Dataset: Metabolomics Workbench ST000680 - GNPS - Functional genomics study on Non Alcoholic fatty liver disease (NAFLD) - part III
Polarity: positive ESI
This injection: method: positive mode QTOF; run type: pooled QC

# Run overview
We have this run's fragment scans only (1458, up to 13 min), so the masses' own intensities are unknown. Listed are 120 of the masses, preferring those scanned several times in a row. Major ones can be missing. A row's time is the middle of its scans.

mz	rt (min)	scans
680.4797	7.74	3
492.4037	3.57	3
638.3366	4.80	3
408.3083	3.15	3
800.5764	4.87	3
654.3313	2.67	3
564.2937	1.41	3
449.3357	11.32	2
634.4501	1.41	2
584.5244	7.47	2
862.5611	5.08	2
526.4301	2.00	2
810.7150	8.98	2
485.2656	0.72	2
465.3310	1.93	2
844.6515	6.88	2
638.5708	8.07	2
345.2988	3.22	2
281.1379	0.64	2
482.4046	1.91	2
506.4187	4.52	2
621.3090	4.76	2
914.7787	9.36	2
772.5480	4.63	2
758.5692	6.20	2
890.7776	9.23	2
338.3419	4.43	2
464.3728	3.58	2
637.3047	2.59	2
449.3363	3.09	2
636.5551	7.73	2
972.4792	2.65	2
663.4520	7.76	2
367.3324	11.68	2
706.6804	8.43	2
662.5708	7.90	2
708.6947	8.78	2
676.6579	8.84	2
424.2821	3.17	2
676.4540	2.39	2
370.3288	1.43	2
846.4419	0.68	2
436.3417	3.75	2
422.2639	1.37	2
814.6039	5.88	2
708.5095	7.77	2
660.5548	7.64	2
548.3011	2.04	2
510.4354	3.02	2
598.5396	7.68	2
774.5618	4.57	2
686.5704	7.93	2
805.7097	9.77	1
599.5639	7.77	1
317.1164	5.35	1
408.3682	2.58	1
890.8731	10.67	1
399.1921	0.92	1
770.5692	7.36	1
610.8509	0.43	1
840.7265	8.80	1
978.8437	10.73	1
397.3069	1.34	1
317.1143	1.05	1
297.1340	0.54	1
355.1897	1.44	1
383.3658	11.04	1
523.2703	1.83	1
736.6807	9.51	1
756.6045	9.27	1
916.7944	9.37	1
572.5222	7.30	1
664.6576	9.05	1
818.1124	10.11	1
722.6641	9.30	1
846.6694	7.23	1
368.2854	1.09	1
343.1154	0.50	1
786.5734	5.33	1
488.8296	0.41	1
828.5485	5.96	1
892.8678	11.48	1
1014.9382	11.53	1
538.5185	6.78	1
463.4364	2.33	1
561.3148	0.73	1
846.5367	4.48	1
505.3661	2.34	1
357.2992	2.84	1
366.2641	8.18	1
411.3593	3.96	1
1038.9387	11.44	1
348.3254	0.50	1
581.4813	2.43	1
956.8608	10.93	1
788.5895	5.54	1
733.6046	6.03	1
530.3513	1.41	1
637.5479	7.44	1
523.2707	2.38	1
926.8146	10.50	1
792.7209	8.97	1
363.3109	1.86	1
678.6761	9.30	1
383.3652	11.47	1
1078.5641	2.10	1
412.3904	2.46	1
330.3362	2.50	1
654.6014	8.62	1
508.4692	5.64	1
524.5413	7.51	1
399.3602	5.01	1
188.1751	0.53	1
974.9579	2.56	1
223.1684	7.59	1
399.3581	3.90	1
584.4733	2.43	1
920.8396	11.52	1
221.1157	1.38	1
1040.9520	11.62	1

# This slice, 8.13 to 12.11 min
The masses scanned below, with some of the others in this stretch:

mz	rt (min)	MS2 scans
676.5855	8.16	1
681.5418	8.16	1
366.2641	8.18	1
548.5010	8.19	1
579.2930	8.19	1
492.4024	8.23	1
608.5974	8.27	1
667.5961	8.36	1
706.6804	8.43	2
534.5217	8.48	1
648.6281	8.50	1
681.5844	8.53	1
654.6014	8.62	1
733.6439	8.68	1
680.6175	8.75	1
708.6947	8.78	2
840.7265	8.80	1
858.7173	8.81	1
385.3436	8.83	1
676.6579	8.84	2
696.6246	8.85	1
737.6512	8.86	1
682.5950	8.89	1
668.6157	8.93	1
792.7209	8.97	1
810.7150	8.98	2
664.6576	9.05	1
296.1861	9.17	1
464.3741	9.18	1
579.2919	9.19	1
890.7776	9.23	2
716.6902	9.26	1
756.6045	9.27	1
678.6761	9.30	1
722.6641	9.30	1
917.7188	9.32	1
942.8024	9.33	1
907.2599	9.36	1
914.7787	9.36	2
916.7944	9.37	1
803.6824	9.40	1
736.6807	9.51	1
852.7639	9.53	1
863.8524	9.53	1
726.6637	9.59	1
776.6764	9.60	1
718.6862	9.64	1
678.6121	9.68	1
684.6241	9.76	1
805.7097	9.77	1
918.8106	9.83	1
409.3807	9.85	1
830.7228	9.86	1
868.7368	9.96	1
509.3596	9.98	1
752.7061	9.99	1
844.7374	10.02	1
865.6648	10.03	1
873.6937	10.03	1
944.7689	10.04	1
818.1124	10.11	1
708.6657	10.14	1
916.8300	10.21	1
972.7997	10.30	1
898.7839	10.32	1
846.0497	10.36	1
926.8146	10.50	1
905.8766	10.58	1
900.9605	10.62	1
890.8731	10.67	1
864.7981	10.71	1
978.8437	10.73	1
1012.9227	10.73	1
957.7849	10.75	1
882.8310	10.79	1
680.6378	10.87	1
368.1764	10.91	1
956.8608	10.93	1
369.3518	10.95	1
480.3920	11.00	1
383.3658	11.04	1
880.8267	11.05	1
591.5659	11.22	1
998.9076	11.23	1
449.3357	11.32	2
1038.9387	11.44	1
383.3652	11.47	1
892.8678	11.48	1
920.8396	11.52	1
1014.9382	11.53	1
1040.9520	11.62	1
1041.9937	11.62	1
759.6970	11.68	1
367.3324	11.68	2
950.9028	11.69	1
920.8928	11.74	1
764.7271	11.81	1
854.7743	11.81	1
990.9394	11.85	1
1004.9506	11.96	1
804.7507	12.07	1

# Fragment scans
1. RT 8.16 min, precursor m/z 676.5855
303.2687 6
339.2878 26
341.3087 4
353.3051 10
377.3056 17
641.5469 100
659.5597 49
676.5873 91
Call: Fragments are those of a diacylglycerol. Mass fits DG 39:4, C42H74O5, as [M+NH4]+. Only the total of carbons and double bonds is known.
Annotated peaks:
- 676.5873 precursor
- 659.5597 C42H75O5+ loss of NH3
- 641.5469 C42H73O4+ loss of H2O + NH3
- 377.3056 C24H41O3+
- 353.3051 C22H41O3+
- 339.2878 C21H39O3+
- 303.2687 C21H35O+

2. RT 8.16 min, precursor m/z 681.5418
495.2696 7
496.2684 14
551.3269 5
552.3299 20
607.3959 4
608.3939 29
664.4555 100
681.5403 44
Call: Elutes with scan 1, and the two masses fit one molecule, C42H74O5, as [M+NH4]+ there and [M+Na]+ here. That would make the ion C42H74NaO5+.

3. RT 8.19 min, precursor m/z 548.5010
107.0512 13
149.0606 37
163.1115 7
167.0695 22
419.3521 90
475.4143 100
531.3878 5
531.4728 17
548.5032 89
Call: [M+NH4]+ of C35H62O3; probably Irganox 1076, CCCCCCCCCCCCCCCCCCOC(=O)CCc1cc(C(C)(C)C)c(O)c(C(C)(C)C)c1 or a near isomer. (p = 0.77).
Annotated peaks:
- 548.5032 precursor
- 475.4143 C31H55O3+ loss of C4H11N
- 419.3521 C27H47O3+
- 167.0695 C9H11O3+
- 163.1115 C11H15O+

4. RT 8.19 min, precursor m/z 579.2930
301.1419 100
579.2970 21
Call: Best ion formula, uncertain: C32H44NaO8+. A better scan would help confirm this. (p = 0.80)

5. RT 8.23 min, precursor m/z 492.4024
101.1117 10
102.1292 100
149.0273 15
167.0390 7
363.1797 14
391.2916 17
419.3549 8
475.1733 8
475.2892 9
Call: Best ion formula, uncertain: C30H54NO4+. A better scan would help confirm this.

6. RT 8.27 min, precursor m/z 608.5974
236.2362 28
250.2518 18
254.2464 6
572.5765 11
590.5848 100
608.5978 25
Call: A weak lead: Cer 39:1;O2, C39H77NO3, [M+H]+. (p = 0.62).
Annotated peaks:
- 608.5978 precursor
- 590.5848 C39H76NO2+ loss of H2O
- 572.5765 C39H74NO+ loss of 2 H2O
- 254.2464 C16H32NO+
- 250.2518 C17H32N+
- 236.2362 C16H30N+

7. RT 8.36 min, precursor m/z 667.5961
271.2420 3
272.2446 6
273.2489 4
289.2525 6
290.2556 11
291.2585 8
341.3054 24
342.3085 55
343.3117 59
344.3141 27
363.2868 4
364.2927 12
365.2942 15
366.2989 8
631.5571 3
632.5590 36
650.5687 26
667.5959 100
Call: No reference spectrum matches. Formula: undetermined. Mass differences fit NH3 to 650.5687, H2O + NH3 to 632.5590.

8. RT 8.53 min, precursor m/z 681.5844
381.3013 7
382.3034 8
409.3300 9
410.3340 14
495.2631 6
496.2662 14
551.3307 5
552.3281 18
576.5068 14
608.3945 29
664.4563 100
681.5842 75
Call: Best ion formula, uncertain: C41H78NO6+. The selected precursor is its M+1 isotope peak.

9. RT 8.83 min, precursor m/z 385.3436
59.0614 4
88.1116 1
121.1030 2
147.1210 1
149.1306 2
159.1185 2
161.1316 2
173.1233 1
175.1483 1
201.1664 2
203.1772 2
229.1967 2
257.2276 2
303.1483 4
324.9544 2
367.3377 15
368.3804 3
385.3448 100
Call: Best ion formula, uncertain: C27H45O+. Possibly formed in the source.

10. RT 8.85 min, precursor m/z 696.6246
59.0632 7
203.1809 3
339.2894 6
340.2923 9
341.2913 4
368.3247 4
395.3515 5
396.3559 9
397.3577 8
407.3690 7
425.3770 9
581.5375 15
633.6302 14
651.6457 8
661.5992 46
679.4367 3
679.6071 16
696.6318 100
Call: Ion formula C46H82NO3+; adduct and structure open. A better scan would help confirm this.

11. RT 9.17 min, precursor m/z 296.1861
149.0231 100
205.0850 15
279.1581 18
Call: [M+NH4]+ of C16H22O4; probably Dibutyl phthalate, CCCCOC(=O)c1ccccc1C(=O)OCCCC or a near isomer. (p = 0.90). Likely class: Benzene and substituted derivatives.
Annotated peaks:
- 279.1581 C16H23O4+ loss of NH3
- 149.0231 C8H5O3+
Chance of each structure for C16H22O4 [M+NH4]+:
- Dibutyl phthalate, CCCCOC(=O)c1ccccc1C(=O)OCCCC 0.45
- Diisobutyl phthalate, CC(C)COC(=O)c1ccccc1C(=O)OCC(C)C 0.03
- none of these 0.52

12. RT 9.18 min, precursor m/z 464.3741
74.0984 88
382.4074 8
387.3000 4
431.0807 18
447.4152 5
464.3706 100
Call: Best ion formula, uncertain: C28H50NO4+. A better scan would help confirm this.

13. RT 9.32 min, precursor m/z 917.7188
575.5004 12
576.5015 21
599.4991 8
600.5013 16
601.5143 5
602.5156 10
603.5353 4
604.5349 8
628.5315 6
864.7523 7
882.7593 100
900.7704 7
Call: Best ion formula, uncertain: C57H98NaO7+. This ion alone may not settle the call.

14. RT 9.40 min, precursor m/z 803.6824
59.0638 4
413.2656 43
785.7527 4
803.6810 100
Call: Best ion formula, uncertain: C49H91N2O6+. This ion alone may not settle the call. (p = 0.58).
Annotated peaks:
- 803.6810 precursor
- 413.2656 C21H37N2O6+

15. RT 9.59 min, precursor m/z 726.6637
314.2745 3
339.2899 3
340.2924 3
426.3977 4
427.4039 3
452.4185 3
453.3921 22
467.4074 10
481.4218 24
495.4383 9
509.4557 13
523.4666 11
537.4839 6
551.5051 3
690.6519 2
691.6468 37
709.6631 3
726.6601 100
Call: Best ion formula, uncertain: C44H88NO6+. A better scan would help confirm this. (p = 0.64).
Annotated peaks:
- 726.6601 precursor
- 551.5051 C35H67O4+
- 509.4557 C32H61O4+
- 495.4383 C31H59O4+
- 467.4074 C29H55O4+
- 453.3921 C28H53O4+
- 339.2899 C21H39O3+

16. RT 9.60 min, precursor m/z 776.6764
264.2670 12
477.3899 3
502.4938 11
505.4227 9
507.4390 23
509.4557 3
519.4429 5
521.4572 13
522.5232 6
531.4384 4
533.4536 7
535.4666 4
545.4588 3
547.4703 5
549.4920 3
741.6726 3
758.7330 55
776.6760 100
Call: Ion formula C48H90NO6+; adduct and structure open. (p = 0.99).
Annotated peaks:
- 776.6760 precursor
- 547.4703 C35H63O4+
- 545.4588 C35H61O4+
- 533.4536 C34H61O4+
- 531.4384 C34H59O4+
- 522.5232 C34H68NO2+
- 521.4572 C33H61O4+
- 519.4429 C33H59O4+
- 509.4557 C32H61O4+
- 507.4390 C32H59O4+
- 505.4227 C32H57O4+
- 264.2670 C18H34N+

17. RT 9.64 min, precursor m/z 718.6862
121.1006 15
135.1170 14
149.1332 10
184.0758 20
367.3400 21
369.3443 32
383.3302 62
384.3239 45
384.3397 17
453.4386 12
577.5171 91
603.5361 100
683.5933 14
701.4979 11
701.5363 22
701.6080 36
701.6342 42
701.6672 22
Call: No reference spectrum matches. Formula: undetermined. Fragments with one fitting formula: 149.1332 C11H17+, 135.1170 C10H15+, 121.1006 C9H13+.

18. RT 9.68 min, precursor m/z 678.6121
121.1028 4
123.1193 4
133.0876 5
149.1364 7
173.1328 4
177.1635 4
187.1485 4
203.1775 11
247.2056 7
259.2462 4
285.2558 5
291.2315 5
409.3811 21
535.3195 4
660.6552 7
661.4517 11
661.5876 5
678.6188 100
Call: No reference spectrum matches. Formula: undetermined. Mass differences fit NH3 to 661.5876. Fragments with one fitting formula: 173.1328 C13H17+.

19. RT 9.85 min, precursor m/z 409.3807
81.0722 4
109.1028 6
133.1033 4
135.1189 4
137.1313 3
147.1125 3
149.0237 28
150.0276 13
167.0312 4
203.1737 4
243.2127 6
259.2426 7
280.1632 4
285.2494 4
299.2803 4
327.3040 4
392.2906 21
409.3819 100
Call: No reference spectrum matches. Formula: undetermined. Fragments with one fitting formula: 147.1125 C6H15N2O2+.

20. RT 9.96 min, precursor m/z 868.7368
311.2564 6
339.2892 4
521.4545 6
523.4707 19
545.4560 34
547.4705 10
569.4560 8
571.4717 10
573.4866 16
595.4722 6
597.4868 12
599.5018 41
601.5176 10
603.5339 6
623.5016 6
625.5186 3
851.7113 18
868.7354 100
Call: Lipid: TG 52:6 (C55H94O6, [M+NH4]+).
Annotated peaks:
- 868.7354 precursor
- 851.7113 C55H95O6+ loss of NH3
- 625.5186 C41H69O4+
- 623.5016 C41H67O4+
- 603.5339 C39H71O4+
- 601.5176 C39H69O4+
- 599.5018 C39H67O4+
- 597.4868 C39H65O4+
- 595.4722 C39H63O4+
- 573.4866 C37H65O4+
- 571.4717 C37H63O4+
- 569.4560 C37H61O4+
- 547.4705 C35H63O4+
- 545.4560 C35H61O4+
- 523.4707 C33H63O4+
- 521.4545 C33H61O4+
- 339.2892 C21H39O3+
- 311.2564 C19H35O3+

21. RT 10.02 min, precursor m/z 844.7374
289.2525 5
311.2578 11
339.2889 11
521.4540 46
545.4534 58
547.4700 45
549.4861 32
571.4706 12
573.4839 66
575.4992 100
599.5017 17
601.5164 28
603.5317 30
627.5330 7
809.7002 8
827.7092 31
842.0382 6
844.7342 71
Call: Level 3: TG 50:4 | C53H94O6 | [M+NH4]+.
Annotated peaks:
- 844.7342 precursor
- 827.7092 C53H95O6+ loss of NH3
- 809.7002 C53H93O5+ loss of H2O + NH3
- 627.5330 C41H71O4+
- 603.5317 C39H71O4+
- 601.5164 C39H69O4+
- 599.5017 C39H67O4+
- 573.4839 C37H65O4+
- 571.4706 C37H63O4+
- 549.4861 C35H65O4+
- 547.4700 C35H63O4+
- 545.4534 C35H61O4+
- 521.4540 C33H61O4+
- 339.2889 C21H39O3+
- 311.2578 C19H35O3+
- 289.2525 C20H33O+

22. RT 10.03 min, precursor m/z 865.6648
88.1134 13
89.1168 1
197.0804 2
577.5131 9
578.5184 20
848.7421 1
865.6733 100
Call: Elutes with scan 21, and the two masses fit one molecule, C53H94O6, as [M+NH4]+ there and [M+K]+ here. So this ion is probably C53H94KO6+.
Annotated peaks:
- 865.6733 precursor
- 578.5184 C39H71K+•
- 577.5131 C39H70K+
- 197.0804 C10H13O4+

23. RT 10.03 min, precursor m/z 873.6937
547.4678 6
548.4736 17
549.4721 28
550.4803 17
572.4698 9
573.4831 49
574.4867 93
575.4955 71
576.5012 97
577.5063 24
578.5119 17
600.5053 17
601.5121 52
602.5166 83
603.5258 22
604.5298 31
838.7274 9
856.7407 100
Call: Elutes with scan 20, and the two masses fit one molecule, C55H94O6, as [M+NH4]+ there and [M+Na]+ here. The ion is then C55H94NaO6+.

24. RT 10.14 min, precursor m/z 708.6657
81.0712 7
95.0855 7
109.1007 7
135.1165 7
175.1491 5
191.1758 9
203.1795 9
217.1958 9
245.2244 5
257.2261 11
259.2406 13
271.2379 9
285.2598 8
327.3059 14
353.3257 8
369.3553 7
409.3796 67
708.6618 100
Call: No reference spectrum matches. Formula: undetermined. Fragments with one fitting formula: 135.1165 C10H15+, 109.1007 C8H13+, 95.0855 C7H11+.

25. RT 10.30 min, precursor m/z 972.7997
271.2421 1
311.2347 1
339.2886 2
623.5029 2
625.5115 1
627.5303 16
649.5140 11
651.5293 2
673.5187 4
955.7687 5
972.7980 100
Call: Best ion formula, uncertain: C61H107NNaO6+. This ion alone may not settle the call. (p = 0.67).
Annotated peaks:
- 972.7980 precursor
- 955.7687 C61H104NaO6+ loss of NH3
- 673.5187 C43H70NaO4+
- 651.5293 C41H72NaO4+
- 649.5140 C41H70NaO4+
- 627.5303 C39H72NaO4+
- 311.2347 C20H32NaO+
- 271.2421 C20H31+

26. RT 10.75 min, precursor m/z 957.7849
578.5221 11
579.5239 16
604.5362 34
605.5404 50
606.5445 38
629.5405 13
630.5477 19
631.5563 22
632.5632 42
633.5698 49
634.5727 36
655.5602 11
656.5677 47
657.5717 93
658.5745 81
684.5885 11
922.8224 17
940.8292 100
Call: Ion formula C61H106NaO6+; adduct and structure open. This ion alone may not settle the call.

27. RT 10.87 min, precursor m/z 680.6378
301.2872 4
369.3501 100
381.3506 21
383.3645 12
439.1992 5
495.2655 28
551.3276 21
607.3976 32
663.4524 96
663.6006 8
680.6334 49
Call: Probably CE 19:2, C46H78O2, as [M+NH4]+.

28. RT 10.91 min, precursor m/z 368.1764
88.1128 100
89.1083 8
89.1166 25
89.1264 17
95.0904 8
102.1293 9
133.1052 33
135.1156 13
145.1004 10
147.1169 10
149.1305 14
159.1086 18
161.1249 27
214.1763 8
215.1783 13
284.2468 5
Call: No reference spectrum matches. Formula: undetermined. Fragments with one fitting formula: 147.1169 C11H15+, 145.1004 C11H13+, 88.1128 C5H14N+.

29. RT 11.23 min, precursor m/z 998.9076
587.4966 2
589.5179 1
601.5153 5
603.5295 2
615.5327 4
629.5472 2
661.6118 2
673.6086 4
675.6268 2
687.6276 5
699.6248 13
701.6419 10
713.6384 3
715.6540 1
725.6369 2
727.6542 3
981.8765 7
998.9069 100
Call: Best ion formula, uncertain: C64H120NO6+. (p = 0.87).
Annotated peaks:
- 998.9069 precursor
- 701.6419 C46H85O4+
- 699.6248 C46H83O4+
- 687.6276 C45H83O4+
- 675.6268 C44H83O4+
- 673.6086 C44H81O4+
- 661.6118 C43H81O4+
- 629.5472 C41H73O4+
- 615.5327 C40H71O4+
- 601.5153 C39H69O4+
- 589.5179 C38H69O4+

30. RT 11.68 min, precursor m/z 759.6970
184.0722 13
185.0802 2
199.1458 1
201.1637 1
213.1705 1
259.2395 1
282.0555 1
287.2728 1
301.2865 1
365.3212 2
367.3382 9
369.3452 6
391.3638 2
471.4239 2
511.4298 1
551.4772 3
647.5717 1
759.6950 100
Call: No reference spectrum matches. Formula: undetermined.

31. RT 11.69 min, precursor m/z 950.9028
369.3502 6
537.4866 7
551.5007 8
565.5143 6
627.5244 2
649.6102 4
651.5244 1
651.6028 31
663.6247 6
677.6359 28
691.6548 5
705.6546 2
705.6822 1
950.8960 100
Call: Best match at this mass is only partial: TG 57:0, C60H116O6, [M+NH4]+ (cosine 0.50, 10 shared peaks). Formula: undetermined.

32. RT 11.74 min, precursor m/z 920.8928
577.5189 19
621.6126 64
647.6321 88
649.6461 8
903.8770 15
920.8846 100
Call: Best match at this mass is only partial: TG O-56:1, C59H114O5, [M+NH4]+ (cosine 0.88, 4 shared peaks). Formula: undetermined.

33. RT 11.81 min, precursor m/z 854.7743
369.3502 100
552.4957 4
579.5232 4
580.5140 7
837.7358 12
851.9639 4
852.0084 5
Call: Probably CE 32:6, C59H96O2, as [M+NH4]+. (p = 0.72).
Annotated peaks:
- 369.3502 C27H45+

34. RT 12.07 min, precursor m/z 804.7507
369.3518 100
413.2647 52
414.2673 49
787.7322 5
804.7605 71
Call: A weak lead: CE 28:3, C55H94O2, [M+NH4]+.

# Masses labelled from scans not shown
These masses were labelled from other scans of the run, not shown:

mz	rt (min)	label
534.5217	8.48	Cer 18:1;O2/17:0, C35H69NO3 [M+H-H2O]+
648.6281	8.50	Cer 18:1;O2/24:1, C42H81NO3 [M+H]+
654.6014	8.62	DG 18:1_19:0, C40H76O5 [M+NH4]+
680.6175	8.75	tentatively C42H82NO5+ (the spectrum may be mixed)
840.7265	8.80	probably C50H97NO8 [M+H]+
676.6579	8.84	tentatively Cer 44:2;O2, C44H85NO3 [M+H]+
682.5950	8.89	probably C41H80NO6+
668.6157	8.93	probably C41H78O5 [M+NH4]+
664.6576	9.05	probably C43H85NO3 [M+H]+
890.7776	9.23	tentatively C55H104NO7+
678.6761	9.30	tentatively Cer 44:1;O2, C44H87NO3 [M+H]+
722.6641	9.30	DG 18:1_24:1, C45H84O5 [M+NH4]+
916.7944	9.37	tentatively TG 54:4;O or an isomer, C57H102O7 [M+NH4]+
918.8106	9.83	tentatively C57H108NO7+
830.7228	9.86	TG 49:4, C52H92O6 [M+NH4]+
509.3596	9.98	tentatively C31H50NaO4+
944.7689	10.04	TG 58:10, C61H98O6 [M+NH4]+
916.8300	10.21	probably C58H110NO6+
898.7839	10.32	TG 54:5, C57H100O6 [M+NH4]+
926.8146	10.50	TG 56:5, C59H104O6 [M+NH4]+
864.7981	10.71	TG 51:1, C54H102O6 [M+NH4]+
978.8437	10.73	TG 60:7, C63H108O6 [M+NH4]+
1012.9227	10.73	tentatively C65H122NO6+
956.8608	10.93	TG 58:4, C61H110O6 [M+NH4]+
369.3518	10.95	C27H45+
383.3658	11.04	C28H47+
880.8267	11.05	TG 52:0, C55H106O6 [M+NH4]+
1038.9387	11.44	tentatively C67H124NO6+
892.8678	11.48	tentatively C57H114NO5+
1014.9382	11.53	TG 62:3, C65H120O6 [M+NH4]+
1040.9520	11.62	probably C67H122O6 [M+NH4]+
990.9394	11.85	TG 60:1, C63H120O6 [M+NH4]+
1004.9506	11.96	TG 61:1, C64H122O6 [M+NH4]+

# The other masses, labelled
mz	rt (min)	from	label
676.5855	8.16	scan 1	DG 39:4, C42H74O5 [M+NH4]+
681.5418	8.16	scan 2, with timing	probably [M+Na]+ of the molecule that gives 676.5855 (DG 39:4)
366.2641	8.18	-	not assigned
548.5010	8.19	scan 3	likely Irganox 1076 or an isomer, C35H62O3 [M+NH4]+, usually a lab contaminant
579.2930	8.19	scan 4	tentatively C32H44NaO8+
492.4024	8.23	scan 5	tentatively C30H54NO4+
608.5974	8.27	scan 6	tentatively Cer 39:1;O2, C39H77NO3 [M+H]+
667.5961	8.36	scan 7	not assigned
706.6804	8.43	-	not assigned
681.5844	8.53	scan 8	perhaps an isotope peak of C41H78NO6+
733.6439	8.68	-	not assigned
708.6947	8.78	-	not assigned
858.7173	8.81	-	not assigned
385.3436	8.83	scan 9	tentatively C27H45O+
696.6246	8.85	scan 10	probably C46H82NO3+
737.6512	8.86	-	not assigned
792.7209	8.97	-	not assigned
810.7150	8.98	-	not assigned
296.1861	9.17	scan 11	likely Dibutyl phthalate or an isomer, C16H22O4 [M+NH4]+, usually a lab contaminant
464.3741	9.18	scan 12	tentatively C28H50NO4+
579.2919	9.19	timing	probably [2M+Na]+ of the molecule that gives 296.1861 (likely Dibutyl phthalate or an isomer), usually a lab contaminant
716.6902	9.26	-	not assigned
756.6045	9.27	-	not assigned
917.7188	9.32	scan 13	tentatively C57H98NaO7+
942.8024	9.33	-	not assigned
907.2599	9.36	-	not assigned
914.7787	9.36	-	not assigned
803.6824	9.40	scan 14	tentatively C49H91N2O6+
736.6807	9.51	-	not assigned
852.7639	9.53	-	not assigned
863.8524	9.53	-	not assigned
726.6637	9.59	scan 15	tentatively C44H88NO6+
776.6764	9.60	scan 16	C48H90NO6+
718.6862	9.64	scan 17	not assigned
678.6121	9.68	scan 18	not assigned
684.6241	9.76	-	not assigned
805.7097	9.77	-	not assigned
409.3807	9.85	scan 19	not assigned
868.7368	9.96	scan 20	TG 52:6, C55H94O6 [M+NH4]+
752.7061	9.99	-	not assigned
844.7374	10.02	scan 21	TG 50:4, C53H94O6 [M+NH4]+
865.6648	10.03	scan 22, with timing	probably [M+K]+ of the molecule that gives 844.7374 (TG 50:4)
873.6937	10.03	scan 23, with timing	probably [M+Na]+ of the molecule that gives 868.7368 (TG 52:6)
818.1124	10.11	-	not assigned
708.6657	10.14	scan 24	not assigned
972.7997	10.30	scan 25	tentatively C61H107NNaO6+
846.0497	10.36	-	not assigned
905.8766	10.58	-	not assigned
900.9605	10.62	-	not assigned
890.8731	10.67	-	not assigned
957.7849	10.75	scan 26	probably C61H106NaO6+
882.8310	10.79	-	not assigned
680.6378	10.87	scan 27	likely CE 19:2, C46H78O2 [M+NH4]+
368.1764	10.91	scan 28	not assigned
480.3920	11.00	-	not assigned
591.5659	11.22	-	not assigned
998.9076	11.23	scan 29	tentatively C64H120NO6+
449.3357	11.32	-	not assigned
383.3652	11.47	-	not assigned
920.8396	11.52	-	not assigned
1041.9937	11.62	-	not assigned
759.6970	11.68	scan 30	not assigned
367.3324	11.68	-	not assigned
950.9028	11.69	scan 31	not assigned
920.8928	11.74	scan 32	not assigned
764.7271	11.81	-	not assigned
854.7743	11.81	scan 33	likely CE 32:6, C59H96O2 [M+NH4]+
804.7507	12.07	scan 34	tentatively CE 28:3, C55H94O2 [M+NH4]+

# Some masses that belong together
- At 8.16 min, 2 masses probably come from one molecule, DG 39:4 (C42H74O5): 676.5855 [M+NH4]+ and 681.5418 [M+Na]+.
- At 9.17 min, 2 masses probably come from one molecule, likely Dibutyl phthalate or an isomer (C16H22O4), usually a lab contaminant: 296.1861 [M+NH4]+ and 579.2919 [2M+Na]+.
- At 9.96 min, 2 masses probably come from one molecule, TG 52:6 (C55H94O6): 868.7368 [M+NH4]+ and 873.6937 [M+Na]+.
- At 10.02 min, 2 masses probably come from one molecule, TG 50:4 (C53H94O6): 844.7374 [M+NH4]+ and 865.6648 [M+K]+.